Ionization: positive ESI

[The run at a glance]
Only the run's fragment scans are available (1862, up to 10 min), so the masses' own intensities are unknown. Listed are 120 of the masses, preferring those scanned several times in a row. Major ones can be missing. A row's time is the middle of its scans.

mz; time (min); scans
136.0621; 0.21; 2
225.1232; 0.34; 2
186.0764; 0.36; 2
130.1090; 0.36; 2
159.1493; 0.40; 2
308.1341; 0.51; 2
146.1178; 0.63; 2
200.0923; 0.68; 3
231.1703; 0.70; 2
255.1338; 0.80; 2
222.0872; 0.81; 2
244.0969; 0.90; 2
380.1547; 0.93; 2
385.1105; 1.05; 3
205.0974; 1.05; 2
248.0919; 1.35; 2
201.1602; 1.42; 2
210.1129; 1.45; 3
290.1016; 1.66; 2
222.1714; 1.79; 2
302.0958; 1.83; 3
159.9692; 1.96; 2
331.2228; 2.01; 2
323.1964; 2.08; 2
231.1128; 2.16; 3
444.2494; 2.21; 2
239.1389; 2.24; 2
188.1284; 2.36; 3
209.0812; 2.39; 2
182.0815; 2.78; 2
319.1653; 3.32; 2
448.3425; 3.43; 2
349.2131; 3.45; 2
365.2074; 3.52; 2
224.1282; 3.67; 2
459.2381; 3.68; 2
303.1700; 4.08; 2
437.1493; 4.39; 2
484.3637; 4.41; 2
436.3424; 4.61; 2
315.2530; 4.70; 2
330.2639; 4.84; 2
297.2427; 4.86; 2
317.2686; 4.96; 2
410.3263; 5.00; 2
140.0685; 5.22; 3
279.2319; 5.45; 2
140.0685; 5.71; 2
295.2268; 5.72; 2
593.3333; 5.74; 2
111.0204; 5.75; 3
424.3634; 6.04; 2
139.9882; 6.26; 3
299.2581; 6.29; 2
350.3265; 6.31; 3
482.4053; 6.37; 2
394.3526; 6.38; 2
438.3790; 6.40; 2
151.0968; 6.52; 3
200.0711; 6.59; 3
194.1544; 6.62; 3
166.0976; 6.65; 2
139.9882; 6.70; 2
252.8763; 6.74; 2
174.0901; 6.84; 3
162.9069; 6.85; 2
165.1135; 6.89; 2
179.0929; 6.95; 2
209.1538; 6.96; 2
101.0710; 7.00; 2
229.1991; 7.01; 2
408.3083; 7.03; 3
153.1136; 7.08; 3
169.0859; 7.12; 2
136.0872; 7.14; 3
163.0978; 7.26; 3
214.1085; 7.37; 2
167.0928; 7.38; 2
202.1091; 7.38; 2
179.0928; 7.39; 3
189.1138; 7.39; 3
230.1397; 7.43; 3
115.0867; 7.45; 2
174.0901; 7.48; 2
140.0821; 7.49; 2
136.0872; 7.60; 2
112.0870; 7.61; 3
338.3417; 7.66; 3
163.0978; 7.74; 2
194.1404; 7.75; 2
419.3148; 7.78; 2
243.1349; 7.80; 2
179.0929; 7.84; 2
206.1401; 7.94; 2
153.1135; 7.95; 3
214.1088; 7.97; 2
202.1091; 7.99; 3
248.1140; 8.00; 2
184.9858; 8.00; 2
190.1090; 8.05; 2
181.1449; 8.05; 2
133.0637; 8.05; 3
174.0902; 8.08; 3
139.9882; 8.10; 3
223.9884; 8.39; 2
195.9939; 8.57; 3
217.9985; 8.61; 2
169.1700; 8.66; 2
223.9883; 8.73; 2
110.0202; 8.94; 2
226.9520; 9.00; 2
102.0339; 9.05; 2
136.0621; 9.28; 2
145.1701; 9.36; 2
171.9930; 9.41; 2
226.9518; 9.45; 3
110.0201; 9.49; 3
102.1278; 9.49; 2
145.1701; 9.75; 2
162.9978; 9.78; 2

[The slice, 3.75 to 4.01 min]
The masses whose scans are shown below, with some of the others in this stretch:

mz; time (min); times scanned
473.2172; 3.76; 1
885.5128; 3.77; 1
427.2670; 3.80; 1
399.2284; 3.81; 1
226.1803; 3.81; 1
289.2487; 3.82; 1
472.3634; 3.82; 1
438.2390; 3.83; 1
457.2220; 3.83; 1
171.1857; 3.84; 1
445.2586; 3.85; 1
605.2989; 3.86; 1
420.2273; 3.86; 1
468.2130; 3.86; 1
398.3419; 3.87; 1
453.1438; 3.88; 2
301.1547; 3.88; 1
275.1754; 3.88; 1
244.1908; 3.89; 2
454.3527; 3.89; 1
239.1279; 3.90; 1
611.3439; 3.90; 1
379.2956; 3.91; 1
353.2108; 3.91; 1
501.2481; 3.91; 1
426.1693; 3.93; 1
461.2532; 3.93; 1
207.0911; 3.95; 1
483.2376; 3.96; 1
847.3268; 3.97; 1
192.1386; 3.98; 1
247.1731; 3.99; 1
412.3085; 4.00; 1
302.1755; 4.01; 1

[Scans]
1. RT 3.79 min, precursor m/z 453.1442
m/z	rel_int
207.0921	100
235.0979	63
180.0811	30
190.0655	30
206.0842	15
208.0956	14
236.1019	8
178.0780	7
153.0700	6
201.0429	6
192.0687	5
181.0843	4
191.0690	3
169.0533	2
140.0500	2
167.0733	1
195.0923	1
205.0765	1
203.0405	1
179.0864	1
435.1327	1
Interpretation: The ion is C22H22ClN6O3+.
Fragment ions:
- 153.0700 = C12H9+
- 180.0811 = C13H10N+
- 190.0655 = C14H8N+
- 201.0429 = C8H10ClN2O2+
- 206.0842 = C14H10N2+•
- 207.0921 = C14H11N2+
- 235.0979 = C14H11N4+

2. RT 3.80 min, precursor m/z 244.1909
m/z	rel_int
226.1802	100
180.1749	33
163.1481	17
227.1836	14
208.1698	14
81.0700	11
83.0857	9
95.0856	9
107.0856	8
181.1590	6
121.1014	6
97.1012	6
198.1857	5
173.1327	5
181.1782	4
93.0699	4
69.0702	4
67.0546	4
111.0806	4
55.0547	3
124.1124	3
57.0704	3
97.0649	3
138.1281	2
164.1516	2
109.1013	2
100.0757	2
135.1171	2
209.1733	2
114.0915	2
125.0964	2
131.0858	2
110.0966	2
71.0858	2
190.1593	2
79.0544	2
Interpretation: Likely formula C13H25NO3 ([M+H]+, ion C13H26NO3+).
Fragment ions:
- 81.0700 = C6H9+
- 83.0857 = C6H11+
- 95.0856 = C7H11+
- 97.1012 = C7H13+
- 107.0856 = C8H11+
- 121.1014 = C9H13+
- 163.1481 = C12H19+
- 173.1327 = C13H17+
- 180.1749 = C12H22N+ loss of CH2O2 + H2O
- 181.1590 = C12H21O+ loss of CH5NO2
- 198.1857 = C12H24NO+ loss of CH2O2
- 208.1698 = C13H22NO+ loss of 2 H2O
- 226.1802 = C13H24NO2+ loss of H2O
Possible structures for C13H25NO3 [M+H]+ (probability):
- 13-amino-13-oxotridecanoic acid, NC(=O)CCCCCCCCCCCC(=O)O (in silico) 0.21
- something else 0.79

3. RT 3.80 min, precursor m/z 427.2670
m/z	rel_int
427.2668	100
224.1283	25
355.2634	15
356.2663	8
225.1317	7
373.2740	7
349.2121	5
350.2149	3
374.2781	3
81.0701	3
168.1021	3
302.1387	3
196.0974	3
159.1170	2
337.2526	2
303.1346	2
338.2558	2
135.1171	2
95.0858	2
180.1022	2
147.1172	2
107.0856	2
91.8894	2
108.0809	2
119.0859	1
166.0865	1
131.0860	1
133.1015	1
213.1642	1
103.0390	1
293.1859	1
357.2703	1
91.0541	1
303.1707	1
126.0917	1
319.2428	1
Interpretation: The ion is C21H40NaO7+. This ion alone may not settle the call.

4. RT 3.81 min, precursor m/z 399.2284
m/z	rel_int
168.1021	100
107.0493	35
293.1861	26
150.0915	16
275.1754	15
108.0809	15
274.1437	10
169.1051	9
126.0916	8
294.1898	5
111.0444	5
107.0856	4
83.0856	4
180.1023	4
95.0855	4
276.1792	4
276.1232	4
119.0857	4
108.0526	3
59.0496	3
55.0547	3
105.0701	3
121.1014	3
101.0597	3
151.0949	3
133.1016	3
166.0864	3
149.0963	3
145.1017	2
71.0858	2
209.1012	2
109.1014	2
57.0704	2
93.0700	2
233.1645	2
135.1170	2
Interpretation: Likely formula C23H30N2O4 ([M+H]+, ion C23H31N2O4+).
Fragment ions:
- 83.0856 = C6H11+
- 107.0493 = C7H7O+
- 107.0856 = C8H11+
- 108.0809 = C7H10N+
- 111.0444 = C6H7O2+
- 126.0916 = C7H12NO+
- 150.0915 = C9H12NO+
- 168.1021 = C9H14NO2+
- 274.1437 = C16H20NO3+
- 275.1754 = C16H23N2O2+
- 293.1861 = C16H25N2O3+

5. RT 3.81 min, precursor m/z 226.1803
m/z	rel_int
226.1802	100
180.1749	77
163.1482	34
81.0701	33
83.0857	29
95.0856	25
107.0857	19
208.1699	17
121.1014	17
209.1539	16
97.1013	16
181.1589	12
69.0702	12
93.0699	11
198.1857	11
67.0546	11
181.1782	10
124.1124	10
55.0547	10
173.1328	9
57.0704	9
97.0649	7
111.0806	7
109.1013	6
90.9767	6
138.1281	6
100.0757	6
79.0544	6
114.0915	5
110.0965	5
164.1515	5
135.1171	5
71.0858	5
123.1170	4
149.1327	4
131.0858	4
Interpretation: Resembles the [M+H-H2O]+ spectrum of FA 13:1;O2 (m/z 227.1642); the precursor differs by +HN -O. That gives C13H24NO2+. Probably O replaced by NH (such as acid to amide); the site is not known. The link is tentative.
Fragment ions:
- 55.0547 = C4H7+
- 57.0704 = C4H9+
- 67.0546 = C5H7+
- 69.0702 = C5H9+
- 71.0858 = C5H11+
- 79.0544 = C6H7+
- 81.0701 = C6H9+
- 83.0857 = C6H11+
- 93.0699 = C7H9+
- 95.0856 = C7H11+
- 97.0649 = C6H9O+
- 97.1013 = C7H13+
- 100.0757 = C5H10NO+
- 107.0857 = C8H11+
- 109.1013 = C8H13+
- 110.0965 = C7H12N+
- 111.0806 = C7H11O+
- 114.0915 = C6H12NO+
- 121.1014 = C9H13+
- 123.1170 = C9H15+
- 124.1124 = C8H14N+
- 135.1171 = C10H15+ loss of C3H9NO2
- 138.1281 = C9H16N+ loss of C4H8O2
- 163.1482 = C12H19+ loss of CH5NO2
- 180.1749 = C12H22N+ loss of CH2O2
- 181.1589 = C12H21O+ loss of CH3NO
- 226.1802 = C13H24NO2+ precursor

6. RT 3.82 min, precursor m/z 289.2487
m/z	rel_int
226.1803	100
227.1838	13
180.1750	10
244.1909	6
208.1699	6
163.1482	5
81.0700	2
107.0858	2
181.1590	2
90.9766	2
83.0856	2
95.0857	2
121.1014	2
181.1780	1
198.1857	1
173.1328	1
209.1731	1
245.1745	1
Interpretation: Ion formula probably C15H33N2O3+.
Fragment ions:
- 163.1482 = C12H19+
- 180.1750 = C12H22N+
- 208.1699 = C13H22NO+
- 226.1803 = C13H24NO2+
- 244.1909 = C13H26NO3+ loss of C2H7N

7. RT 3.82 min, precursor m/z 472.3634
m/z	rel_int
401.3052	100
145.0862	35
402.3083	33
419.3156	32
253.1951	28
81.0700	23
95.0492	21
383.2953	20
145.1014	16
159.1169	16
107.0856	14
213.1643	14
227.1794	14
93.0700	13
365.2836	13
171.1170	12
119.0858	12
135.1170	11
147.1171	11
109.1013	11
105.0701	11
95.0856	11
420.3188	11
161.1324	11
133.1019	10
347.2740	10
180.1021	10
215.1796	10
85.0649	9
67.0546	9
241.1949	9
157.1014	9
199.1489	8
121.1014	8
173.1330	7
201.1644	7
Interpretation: Likely formula C26H46O6 ([M+NH4]+, ion C26H50NO6+). Likely class: Steroids and steroid derivatives.
Fragment ions:
- 67.0546 = C5H7+
- 81.0700 = C6H9+
- 85.0649 = C5H9O+
- 93.0700 = C7H9+
- 95.0492 = C6H7O+
- 95.0856 = C7H11+
- 105.0701 = C8H9+
- 107.0856 = C8H11+
- 109.1013 = C8H13+
- 119.0858 = C9H11+
- 121.1014 = C9H13+
- 133.1019 = C10H13+
- 135.1170 = C10H15+
- 145.0862 = C7H13O3+
- 145.1014 = C11H13+
- 147.1171 = C11H15+
- 157.1014 = C12H13+
- 159.1169 = C12H15+
- 161.1324 = C12H17+
- 171.1170 = C13H15+
- 173.1330 = C13H17+
- 180.1021 = C10H14NO2+
- 199.1489 = C15H19+
- 201.1644 = C15H21+
- 213.1643 = C16H21+
- 215.1796 = C16H23+
- 227.1794 = C17H23+
- 241.1949 = C18H25+
- 253.1951 = C19H25+
- 383.2953 = C26H39O2+
- 401.3052 = C26H41O3+
- 419.3156 = C26H43O4+ loss of 2 H2O + NH3
Possible structures for C26H46O6 [M+NH4]+ (probability):
- 27-Norcholestanehexol, CC(CCC(O)C(O)CO)C1CCC2C3C(O)CC4CC(O)CCC4(C)C3CC(O)C12C 0.44
- something else 0.56

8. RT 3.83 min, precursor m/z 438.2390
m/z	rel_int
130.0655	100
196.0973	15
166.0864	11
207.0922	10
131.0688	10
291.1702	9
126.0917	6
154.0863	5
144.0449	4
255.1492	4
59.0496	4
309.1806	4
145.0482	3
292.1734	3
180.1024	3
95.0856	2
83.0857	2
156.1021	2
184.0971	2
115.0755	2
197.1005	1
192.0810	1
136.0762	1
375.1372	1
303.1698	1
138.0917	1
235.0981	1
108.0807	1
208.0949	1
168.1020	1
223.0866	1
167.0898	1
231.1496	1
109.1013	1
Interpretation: Likely formula C25H31N3O4 ([M+H]+, ion C25H32N3O4+).
Fragment ions:
- 126.0917 = C7H12NO+
- 130.0655 = C9H8N+
- 144.0449 = C9H6NO+
- 154.0863 = C8H12NO2+
- 166.0864 = C9H12NO2+
- 196.0973 = C10H14NO3+
- 207.0922 = C14H11N2+
- 291.1702 = C16H23N2O3+

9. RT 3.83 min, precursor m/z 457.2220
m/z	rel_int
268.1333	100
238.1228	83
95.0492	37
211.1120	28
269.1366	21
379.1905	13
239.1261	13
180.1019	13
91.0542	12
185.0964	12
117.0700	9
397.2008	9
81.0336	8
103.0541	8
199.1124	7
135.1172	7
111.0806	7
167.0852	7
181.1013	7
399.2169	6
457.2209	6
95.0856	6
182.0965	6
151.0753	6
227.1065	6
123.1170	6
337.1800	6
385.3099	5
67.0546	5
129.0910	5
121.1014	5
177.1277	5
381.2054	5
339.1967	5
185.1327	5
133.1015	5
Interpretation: The ion is C26H33O7+. A better scan would help confirm this. Much of the strong signal is not assigned to this ion.

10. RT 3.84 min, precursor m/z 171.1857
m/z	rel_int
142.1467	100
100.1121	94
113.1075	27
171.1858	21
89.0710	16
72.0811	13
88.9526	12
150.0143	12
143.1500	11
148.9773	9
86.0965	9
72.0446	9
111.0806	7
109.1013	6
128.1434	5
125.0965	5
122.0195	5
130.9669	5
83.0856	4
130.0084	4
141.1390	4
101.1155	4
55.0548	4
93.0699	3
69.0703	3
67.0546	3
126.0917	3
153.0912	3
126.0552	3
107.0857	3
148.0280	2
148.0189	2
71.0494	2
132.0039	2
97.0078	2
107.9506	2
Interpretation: Likely formula C10H22N2 ([M+H]+, ion C10H23N2+).
Fragment ions:
- 72.0811 = C4H10N+ loss of C6H13N
- 83.0856 = C6H11+ loss of C4H12N2
- 86.0965 = C5H12N+ loss of C5H11N
- 100.1121 = C6H14N+ loss of C4H9N
- 113.1075 = C6H13N2+ loss of C4H10
- 128.1434 = C8H18N+ loss of C2H5N
- 141.1390 = C8H17N2+ loss of C2H6
- 171.1858 = C10H23N2+ precursor
Possible structures for C10H22N2 [M+H]+ (probability):
- N,N,N',N'-tetraethylethene-1,2-diamine, CCN(C=CN(CC)CC)CC 0.15
- something else 0.85

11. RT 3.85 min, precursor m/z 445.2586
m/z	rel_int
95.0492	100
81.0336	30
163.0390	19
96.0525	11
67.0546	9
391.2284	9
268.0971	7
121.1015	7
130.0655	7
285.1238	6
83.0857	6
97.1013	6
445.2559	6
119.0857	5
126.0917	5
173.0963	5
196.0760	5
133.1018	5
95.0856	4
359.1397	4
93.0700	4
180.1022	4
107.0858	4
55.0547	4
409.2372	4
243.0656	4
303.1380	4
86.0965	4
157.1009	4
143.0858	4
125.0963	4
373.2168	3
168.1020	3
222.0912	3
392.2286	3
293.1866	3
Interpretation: Ion formula probably C26H37O6+.
Fragment ions:
- 67.0546 = C5H7+
- 81.0336 = C5H5O+
- 83.0857 = C6H11+
- 93.0700 = C7H9+
- 95.0492 = C6H7O+
- 95.0856 = C7H11+
- 97.1013 = C7H13+
- 107.0858 = C8H11+
- 119.0857 = C9H11+
- 121.1015 = C9H13+
- 133.1018 = C10H13+
- 163.0390 = C9H7O3+
- 173.0963 = C12H13O+
- 391.2284 = C26H31O3+ loss of 3 H2O
- 445.2559 = C26H37O6+ precursor

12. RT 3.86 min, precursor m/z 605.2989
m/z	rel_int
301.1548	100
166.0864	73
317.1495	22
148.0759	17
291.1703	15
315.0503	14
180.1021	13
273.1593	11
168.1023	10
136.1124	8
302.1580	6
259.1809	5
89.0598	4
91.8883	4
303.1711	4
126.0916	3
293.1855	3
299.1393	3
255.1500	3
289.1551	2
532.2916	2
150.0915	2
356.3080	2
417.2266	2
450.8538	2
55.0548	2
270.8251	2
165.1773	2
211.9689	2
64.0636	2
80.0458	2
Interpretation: The ion is C33H41N4O7+. Likely class: Tetrapyrroles and derivatives.
Fragment ions:
- 136.1124 = C9H14N+
- 148.0759 = C9H10NO+
- 166.0864 = C9H12NO2+
- 168.1023 = C9H14NO2+
- 180.1021 = C10H14NO2+
- 259.1809 = C16H23N2O+
- 273.1593 = C16H21N2O2+
- 291.1703 = C16H23N2O3+
- 301.1548 = C17H21N2O3+
- 315.0503 = C16H11O7+
- 317.1495 = C17H21N2O4+

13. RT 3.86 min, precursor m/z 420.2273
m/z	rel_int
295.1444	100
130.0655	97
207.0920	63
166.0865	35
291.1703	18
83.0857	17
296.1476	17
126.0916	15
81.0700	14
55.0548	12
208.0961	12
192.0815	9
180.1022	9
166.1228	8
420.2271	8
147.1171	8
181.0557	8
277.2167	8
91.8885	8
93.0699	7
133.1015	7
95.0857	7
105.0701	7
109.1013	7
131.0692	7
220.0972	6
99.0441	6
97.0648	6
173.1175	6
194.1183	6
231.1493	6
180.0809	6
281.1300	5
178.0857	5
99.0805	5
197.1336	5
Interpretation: Ion formula probably C25H30N3O3+. This ion alone may not settle the call.
Fragment ions:
- 55.0548 = C4H7+
- 81.0700 = C6H9+
- 83.0857 = C6H11+
- 93.0699 = C7H9+
- 95.0857 = C7H11+
- 97.0648 = C6H9O+
- 99.0441 = C5H7O2+
- 99.0805 = C6H11O+
- 105.0701 = C8H9+
- 109.1013 = C8H13+
- 126.0916 = C7H12NO+
- 130.0655 = C9H8N+
- 133.1015 = C10H13+
- 147.1171 = C11H15+
- 166.0865 = C9H12NO2+
- 166.1228 = C10H16NO+
- 173.1175 = C9H17O3+
- 178.0857 = C10H12NO2+
- 180.0809 = C13H10N+
- 180.1022 = C10H14NO2+
- 192.0815 = C14H10N+
- 194.1183 = C11H16NO2+
- 197.1336 = C15H17+
- 207.0920 = C14H11N2+
- 220.0972 = C12H14NO3+
- 231.1493 = C14H19N2O+
- 291.1703 = C16H23N2O3+
- 295.1444 = C18H19N2O2+
- 420.2271 = C25H30N3O3+ precursor

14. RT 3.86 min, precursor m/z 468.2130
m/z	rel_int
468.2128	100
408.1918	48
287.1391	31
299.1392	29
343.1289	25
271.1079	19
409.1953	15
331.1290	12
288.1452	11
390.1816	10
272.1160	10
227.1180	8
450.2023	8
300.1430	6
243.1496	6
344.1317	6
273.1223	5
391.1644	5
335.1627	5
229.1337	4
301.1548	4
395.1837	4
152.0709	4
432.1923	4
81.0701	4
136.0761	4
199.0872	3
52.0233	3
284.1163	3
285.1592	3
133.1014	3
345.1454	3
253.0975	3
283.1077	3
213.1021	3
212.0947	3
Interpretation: Likely formula C25H29N3O6 ([M+H]+, ion C25H30N3O6+). Likely class: Tetrapyrroles and derivatives.
Fragment ions:
- 81.0701 = C6H9+
- 133.1014 = C10H13+
- 136.0761 = C8H10NO+
- 152.0709 = C8H10NO2+
- 199.0872 = C12H11N2O+
- 213.1021 = C13H13N2O+
- 227.1180 = C14H15N2O+
- 229.1337 = C14H17N2O+
- 243.1496 = C15H19N2O+
- 253.0975 = C15H13N2O2+
- 271.1079 = C15H15N2O3+
- 272.1160 = C15H16N2O3+•
- 283.1077 = C16H15N2O3+
- 285.1592 = C17H21N2O2+
- 287.1391 = C16H19N2O3+
- 299.1392 = C17H19N2O3+
- 301.1548 = C17H21N2O3+
- 331.1290 = C17H19N2O5+
- 343.1289 = C18H19N2O5+
- 345.1454 = C18H21N2O5+
- 390.1816 = C23H24N3O3+ loss of C2H6O3
- 408.1918 = C23H26N3O4+ loss of C2H4O2
- 432.1923 = C25H26N3O4+ loss of 2 H2O
- 450.2023 = C25H28N3O5+ loss of H2O
- 468.2128 = C25H30N3O6+ precursor

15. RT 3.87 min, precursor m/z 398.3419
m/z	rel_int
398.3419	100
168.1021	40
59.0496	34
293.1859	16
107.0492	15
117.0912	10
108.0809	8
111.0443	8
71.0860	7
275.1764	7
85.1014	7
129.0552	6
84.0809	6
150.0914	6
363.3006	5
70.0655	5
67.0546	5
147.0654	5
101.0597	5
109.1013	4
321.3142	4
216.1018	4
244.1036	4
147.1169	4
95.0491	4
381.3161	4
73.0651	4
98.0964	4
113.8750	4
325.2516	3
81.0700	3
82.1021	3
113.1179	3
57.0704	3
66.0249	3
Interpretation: Ion formula probably C27H44NO+. A better scan would help confirm this.

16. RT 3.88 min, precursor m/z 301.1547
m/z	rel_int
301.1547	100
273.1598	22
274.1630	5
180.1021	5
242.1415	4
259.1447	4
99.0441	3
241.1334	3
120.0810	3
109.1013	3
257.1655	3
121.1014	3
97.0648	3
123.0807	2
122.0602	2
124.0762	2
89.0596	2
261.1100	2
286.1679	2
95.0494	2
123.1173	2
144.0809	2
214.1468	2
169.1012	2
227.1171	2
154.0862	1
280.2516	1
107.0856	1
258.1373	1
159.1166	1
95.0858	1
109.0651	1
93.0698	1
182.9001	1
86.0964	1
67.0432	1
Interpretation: The ion is C17H21N2O3+. Possibly formed in the source.
Fragment ions:
- 86.0964 = C5H12N+
- 93.0698 = C7H9+
- 95.0494 = C6H7O+
- 95.0858 = C7H11+
- 97.0648 = C6H9O+
- 99.0441 = C5H7O2+
- 107.0856 = C8H11+
- 109.0651 = C7H9O+
- 109.1013 = C8H13+
- 120.0810 = C8H10N+
- 121.1014 = C9H13+
- 122.0602 = C7H8NO+
- 123.0807 = C8H11O+
- 123.1173 = C9H15+
- 124.0762 = C7H10NO+
- 144.0809 = C10H10N+
- 154.0862 = C8H12NO2+
- 159.1166 = C12H15+
- 169.1012 = C13H13+
- 180.1021 = C10H14NO2+
- 241.1334 = C15H17N2O+ loss of C2H4O2
- 242.1415 = C15H18N2O+•
- 257.1655 = C16H21N2O+ loss of CO2
- 259.1447 = C15H19N2O2+ loss of C2H2O
- 273.1598 = C16H21N2O2+ loss of CO
- 301.1547 = C17H21N2O3+ precursor

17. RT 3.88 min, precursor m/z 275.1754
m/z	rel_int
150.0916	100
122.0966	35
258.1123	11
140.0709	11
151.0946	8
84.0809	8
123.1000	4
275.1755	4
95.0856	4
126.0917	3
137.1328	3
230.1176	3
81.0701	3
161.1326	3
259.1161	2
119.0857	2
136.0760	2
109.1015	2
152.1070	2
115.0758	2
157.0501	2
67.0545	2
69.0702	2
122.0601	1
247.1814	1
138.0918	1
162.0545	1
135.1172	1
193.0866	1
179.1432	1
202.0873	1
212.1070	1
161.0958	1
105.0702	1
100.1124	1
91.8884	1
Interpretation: The ion is C16H23N2O2+.
Fragment ions:
- 84.0809 = C5H10N+
- 122.0966 = C8H12N+
- 140.0709 = C7H10NO2+
- 150.0916 = C9H12NO+
- 275.1755 = C16H23N2O2+ precursor

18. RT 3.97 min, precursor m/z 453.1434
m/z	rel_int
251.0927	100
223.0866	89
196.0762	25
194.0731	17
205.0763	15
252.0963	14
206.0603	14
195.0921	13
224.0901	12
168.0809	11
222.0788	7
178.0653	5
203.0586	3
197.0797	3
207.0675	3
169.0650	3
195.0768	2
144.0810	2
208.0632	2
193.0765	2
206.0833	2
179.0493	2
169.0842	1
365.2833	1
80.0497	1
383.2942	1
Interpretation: Likely formula C22H21ClN6O3 ([M+H]+, ion C22H22ClN6O3+).
Fragment ions:
- 168.0809 = C12H10N+
- 178.0653 = C13H8N+
- 194.0731 = C11H13ClN+
- 195.0921 = C13H11N2+
- 196.0762 = C13H10NO+
- 205.0763 = C14H9N2+
- 206.0603 = C14H8NO+
- 222.0788 = C11H13ClN3+
- 223.0866 = C14H11N2O+
- 251.0927 = C14H11N4O+
Possible structures for C22H21ClN6O3 [M+H]+ (probability):
- CCCCc1nc(Cl)c(C(=O)O)n1Cc1ccc(-c2ccccc2-c2nn[nH]n2)c(O)c1 (in silico) 0.09
- CCCCc1nc(Cl)c(C(=O)O)n1Cc1ccc(-c2ccc(O)cc2-c2nn[nH]n2)cc1 0.08
- CCCCc1nc(Cl)c(C(=O)O)n1Cc1ccc(-c2cc(O)ccc2-c2nn[nH]n2)cc1 (in silico) 0.04
- something else 0.79

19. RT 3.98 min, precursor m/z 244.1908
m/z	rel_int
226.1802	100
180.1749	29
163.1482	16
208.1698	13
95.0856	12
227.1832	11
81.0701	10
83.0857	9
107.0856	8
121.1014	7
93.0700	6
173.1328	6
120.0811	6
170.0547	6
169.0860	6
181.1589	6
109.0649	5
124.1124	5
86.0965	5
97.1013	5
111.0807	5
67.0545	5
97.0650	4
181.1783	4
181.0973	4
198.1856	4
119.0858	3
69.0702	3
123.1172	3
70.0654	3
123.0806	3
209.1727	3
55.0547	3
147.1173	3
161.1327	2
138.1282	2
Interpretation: Likely formula C13H25NO3 ([M+H]+, ion C13H26NO3+). Likely class: Fatty Acyls.
Fragment ions:
- 67.0545 = C5H7+
- 81.0701 = C6H9+
- 83.0857 = C6H11+
- 86.0965 = C5H12N+
- 93.0700 = C7H9+
- 95.0856 = C7H11+
- 97.0650 = C6H9O+
- 97.1013 = C7H13+
- 107.0856 = C8H11+
- 109.0649 = C7H9O+
- 111.0807 = C7H11O+
- 120.0811 = C8H10N+
- 121.1014 = C9H13+
- 124.1124 = C8H14N+
- 163.1482 = C12H19+
- 173.1328 = C13H17+
- 180.1749 = C12H22N+ loss of CH2O2 + H2O
- 181.1589 = C12H21O+ loss of CH5NO2
- 208.1698 = C13H22NO+ loss of 2 H2O
- 226.1802 = C13H24NO2+ loss of H2O
Possible structures for C13H25NO3 [M+H]+ (probability):
- 13-amino-13-oxotridecanoic acid, NC(=O)CCCCCCCCCCCC(=O)O (in silico) 0.21
- something else 0.79

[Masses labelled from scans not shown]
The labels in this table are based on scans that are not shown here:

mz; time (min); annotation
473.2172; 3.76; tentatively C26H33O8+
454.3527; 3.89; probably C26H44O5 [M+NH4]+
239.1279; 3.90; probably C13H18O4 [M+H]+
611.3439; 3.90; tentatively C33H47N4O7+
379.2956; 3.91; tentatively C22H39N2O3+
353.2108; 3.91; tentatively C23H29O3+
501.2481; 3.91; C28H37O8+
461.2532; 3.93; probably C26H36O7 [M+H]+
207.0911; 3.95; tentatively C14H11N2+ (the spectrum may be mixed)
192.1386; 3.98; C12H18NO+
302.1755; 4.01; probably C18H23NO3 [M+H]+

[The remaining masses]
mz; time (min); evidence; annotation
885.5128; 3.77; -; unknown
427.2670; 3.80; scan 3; probably C21H40NaO7+
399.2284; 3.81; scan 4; probably C23H30N2O4 [M+H]+
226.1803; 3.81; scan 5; C13H24NO2+
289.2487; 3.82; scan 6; tentatively C15H33N2O3+
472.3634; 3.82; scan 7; probably C26H46O6 [M+NH4]+
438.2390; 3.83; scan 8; probably C25H31N3O4 [M+H]+
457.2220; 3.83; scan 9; probably C26H33O7+ (the spectrum may be mixed)
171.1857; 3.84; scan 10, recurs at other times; probably C10H22N2 [M+H]+ (perhaps background, or a peak's tail)
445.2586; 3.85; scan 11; tentatively C26H37O6+
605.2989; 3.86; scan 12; C33H41N4O7+
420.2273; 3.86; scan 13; tentatively C25H30N3O3+
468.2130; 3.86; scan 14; probably C25H29N3O6 [M+H]+
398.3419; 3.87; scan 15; tentatively C27H44NO+
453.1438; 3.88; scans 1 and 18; probably C22H21ClN6O3 [M+H]+
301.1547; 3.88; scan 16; C17H21N2O3+
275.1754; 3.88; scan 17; C16H23N2O2+
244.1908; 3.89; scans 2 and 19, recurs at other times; probably C13H25NO3 [M+H]+ (perhaps background, or a peak's tail)
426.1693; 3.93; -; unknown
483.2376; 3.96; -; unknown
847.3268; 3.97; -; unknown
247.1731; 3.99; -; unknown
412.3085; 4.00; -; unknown